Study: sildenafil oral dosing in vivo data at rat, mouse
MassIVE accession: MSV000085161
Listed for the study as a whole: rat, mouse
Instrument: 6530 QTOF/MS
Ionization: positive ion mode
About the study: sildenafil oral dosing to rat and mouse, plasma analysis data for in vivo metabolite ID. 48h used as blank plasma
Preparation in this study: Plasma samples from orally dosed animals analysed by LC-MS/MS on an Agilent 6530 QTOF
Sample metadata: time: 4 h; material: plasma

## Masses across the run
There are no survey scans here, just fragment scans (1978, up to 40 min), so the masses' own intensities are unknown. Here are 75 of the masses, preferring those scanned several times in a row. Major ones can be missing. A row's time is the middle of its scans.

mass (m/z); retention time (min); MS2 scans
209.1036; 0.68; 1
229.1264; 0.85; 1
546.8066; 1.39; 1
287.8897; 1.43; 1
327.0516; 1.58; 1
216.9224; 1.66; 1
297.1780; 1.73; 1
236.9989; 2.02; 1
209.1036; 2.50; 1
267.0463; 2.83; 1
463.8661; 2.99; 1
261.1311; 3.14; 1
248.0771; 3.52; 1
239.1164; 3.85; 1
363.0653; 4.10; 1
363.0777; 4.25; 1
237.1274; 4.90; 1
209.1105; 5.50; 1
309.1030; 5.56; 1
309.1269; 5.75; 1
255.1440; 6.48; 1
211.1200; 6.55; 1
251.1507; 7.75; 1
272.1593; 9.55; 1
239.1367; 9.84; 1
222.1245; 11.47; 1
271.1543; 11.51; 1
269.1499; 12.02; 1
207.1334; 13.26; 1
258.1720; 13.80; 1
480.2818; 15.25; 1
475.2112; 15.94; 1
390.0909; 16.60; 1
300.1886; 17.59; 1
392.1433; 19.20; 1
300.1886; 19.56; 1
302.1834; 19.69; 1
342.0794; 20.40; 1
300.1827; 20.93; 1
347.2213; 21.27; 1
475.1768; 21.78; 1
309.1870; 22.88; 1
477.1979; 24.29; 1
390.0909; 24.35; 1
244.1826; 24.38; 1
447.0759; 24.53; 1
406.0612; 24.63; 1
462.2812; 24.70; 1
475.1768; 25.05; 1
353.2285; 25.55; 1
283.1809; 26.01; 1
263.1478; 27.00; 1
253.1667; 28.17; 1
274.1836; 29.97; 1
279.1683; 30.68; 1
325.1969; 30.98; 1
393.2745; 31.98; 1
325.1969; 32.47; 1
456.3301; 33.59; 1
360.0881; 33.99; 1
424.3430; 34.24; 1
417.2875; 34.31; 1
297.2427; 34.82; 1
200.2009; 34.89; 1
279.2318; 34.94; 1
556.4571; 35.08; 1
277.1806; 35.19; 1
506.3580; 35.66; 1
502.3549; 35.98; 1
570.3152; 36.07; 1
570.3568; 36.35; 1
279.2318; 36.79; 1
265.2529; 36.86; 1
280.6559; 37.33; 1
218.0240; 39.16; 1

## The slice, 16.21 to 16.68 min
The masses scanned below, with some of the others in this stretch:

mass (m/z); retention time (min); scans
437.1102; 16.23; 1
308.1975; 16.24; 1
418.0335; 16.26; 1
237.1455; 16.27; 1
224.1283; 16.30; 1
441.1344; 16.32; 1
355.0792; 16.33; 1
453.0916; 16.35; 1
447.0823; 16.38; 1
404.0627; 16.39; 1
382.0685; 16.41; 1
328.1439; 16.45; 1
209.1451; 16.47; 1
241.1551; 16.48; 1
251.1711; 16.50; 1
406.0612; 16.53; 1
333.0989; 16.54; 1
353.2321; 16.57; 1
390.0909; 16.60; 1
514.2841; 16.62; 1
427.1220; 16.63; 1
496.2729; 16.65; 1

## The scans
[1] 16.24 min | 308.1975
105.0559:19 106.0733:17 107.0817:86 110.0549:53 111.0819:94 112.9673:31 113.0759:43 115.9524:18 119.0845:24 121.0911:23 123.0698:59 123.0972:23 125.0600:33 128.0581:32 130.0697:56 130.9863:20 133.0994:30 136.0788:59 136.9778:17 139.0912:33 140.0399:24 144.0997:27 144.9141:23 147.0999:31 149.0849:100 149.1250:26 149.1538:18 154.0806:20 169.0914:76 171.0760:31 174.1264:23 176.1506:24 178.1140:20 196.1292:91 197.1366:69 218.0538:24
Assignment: Fragments with one fitting formula: 125.0600 C7H9O2+, 107.0817 C3H11N2O2+. No confident formula. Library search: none.

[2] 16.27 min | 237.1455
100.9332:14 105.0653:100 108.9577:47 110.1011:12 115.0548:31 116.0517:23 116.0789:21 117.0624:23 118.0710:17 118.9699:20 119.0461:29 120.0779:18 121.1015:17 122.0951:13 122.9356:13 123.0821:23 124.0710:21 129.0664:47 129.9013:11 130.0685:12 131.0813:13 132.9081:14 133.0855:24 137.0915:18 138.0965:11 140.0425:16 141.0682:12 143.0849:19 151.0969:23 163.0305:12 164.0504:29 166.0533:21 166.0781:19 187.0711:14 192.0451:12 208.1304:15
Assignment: Fragments with one fitting formula: 151.0969 C6H15O4+, 131.0813 C5H11N2O2+. No confident formula. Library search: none.

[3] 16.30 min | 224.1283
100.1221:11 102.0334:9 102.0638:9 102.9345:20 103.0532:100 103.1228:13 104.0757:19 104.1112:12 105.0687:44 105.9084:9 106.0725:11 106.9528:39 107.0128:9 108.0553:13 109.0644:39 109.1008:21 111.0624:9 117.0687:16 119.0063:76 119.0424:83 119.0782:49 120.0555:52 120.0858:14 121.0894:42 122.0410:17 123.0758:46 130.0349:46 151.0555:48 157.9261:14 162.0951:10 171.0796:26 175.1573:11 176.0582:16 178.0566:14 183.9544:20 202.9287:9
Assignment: Best ion formula, uncertain: C12H18NO3+. Much of the strong signal is not assigned to this ion.

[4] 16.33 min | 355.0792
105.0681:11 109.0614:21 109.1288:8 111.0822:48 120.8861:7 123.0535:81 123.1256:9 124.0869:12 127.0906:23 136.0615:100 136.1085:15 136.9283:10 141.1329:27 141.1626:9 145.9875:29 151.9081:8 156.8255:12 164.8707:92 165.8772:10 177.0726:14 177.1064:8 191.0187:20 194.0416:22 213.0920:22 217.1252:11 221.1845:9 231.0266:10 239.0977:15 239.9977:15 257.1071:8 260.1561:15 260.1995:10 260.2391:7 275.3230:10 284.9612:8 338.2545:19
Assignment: Fragments with one fitting formula: 136.0615 C5H6N5+, 124.0869 C6H10N3+. No confident formula. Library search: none.

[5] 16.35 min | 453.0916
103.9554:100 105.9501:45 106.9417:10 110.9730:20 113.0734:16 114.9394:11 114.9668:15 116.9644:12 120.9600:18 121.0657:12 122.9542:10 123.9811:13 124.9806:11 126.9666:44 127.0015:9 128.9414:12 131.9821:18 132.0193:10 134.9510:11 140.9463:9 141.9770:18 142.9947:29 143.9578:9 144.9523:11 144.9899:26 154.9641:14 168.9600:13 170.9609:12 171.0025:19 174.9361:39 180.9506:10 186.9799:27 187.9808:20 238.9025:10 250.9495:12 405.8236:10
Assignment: Reads as inorganic or metal-containing ion.

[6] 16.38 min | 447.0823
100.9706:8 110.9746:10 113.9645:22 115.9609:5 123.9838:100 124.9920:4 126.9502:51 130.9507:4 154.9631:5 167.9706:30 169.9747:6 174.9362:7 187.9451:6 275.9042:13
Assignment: Reads as inorganic or metal-containing ion.

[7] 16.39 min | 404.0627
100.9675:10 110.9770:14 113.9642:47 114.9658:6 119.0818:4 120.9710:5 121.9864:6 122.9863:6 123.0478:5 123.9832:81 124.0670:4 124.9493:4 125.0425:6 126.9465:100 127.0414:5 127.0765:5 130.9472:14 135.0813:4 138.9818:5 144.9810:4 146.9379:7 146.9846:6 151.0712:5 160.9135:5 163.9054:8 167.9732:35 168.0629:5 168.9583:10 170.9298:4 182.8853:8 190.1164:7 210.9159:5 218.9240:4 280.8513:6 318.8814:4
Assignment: Reads as inorganic or metal-containing ion.

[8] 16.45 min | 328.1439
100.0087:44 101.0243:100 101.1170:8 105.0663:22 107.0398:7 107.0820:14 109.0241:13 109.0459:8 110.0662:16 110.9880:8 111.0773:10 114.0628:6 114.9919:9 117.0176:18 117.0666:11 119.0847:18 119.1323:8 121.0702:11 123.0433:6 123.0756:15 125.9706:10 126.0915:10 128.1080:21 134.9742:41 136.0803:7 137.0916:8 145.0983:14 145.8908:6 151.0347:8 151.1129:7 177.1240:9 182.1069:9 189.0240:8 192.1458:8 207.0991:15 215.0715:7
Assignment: Fragments with one fitting formula: 126.0915 C7H12NO+, 107.0820 C3H11N2O2+, 105.0663 C3H9N2O2+. No confident formula. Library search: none.

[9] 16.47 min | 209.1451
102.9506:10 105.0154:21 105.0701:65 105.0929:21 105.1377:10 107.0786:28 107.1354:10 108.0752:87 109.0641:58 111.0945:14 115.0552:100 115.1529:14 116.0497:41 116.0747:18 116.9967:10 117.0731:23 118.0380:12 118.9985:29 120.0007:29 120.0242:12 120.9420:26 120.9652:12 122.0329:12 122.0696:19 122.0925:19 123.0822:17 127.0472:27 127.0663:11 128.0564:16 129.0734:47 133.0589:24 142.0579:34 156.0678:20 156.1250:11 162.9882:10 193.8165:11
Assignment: No confident formula. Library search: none.

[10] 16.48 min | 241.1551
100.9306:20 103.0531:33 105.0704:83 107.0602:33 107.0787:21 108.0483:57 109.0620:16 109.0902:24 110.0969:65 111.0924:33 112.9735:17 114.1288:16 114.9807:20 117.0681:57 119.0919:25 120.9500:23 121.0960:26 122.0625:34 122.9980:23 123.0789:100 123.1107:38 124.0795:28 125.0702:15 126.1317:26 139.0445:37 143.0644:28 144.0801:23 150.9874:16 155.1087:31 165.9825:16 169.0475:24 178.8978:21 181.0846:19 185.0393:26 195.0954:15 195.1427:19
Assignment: Best ion formula, uncertain: C12H21N2O3+. A better scan would help confirm this. Much of the strong signal is not assigned to this ion.

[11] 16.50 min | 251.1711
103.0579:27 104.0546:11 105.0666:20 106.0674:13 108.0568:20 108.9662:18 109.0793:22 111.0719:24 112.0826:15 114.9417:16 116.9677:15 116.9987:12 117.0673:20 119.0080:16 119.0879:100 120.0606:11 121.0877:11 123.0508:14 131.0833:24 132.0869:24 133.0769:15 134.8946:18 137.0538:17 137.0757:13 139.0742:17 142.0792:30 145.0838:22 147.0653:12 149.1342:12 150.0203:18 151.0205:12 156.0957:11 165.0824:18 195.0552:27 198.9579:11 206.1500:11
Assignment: Precursor loses CH3NO to 206.1500. No confident formula. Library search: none.

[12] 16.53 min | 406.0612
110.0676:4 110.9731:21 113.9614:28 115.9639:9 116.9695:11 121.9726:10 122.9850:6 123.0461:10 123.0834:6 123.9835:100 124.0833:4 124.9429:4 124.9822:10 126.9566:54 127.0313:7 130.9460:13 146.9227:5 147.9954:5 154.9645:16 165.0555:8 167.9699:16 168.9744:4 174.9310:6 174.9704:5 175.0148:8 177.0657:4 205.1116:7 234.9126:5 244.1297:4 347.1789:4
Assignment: Reads as inorganic or metal-containing ion.

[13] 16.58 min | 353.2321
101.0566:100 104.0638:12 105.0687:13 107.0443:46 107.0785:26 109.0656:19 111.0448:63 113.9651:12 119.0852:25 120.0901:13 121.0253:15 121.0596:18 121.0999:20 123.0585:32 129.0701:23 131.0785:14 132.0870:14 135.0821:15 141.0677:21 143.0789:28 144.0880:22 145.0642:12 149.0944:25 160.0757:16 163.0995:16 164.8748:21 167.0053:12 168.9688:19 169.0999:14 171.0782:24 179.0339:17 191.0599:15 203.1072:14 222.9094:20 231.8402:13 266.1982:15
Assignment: Best ion formula, uncertain: C20H33O5+. Much of the strong signal is not assigned to this ion.

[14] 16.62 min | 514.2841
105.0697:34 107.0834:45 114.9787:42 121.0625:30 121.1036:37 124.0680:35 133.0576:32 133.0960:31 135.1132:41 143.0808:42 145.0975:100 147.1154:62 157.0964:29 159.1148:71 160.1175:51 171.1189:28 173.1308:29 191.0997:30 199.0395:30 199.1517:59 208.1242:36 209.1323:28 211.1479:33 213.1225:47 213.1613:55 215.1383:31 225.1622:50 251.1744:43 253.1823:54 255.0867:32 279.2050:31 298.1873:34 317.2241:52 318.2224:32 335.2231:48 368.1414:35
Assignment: Ion formula C26H44NO7S+; adduct and structure open. A better scan would help confirm this. Much of the strong signal is not assigned to this ion.

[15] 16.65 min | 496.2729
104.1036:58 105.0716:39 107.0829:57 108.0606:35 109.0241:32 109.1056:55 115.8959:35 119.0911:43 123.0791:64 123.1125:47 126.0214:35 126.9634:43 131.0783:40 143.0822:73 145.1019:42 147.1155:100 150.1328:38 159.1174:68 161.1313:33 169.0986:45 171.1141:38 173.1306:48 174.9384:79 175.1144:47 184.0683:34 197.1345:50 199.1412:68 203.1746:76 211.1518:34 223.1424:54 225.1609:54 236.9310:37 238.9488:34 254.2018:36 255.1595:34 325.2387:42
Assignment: Best ion formula, uncertain: C26H42NO6S+. A better scan would help confirm this. Much of the strong signal is not assigned to this ion.

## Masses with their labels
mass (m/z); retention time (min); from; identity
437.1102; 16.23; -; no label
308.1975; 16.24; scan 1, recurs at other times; no label (perhaps background, or a peak's tail)
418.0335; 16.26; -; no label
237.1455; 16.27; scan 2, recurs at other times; no label (perhaps background, or a peak's tail)
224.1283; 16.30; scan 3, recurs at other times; tentatively C12H18NO3+ (the spectrum may be mixed) (perhaps background, or a peak's tail)
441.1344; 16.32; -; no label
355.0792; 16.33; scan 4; no label
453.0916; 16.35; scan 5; probably an inorganic or metal-containing ion
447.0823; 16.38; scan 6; probably an inorganic or metal-containing ion
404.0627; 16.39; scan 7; probably an inorganic or metal-containing ion
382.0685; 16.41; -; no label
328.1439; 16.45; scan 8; no label
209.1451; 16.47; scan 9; no label
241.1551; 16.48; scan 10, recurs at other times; tentatively C12H21N2O3+ (the spectrum may be mixed) (perhaps background, or a peak's tail)
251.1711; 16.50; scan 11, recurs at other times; no label (perhaps background, or a peak's tail)
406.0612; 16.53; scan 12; probably an inorganic or metal-containing ion
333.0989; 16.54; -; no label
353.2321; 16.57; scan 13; tentatively C20H33O5+ (the spectrum may be mixed)
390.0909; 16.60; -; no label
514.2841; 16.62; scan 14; probably C26H44NO7S+ (the spectrum may be mixed)
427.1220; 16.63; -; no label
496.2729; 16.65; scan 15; tentatively C26H42NO6S+ (the spectrum may be mixed)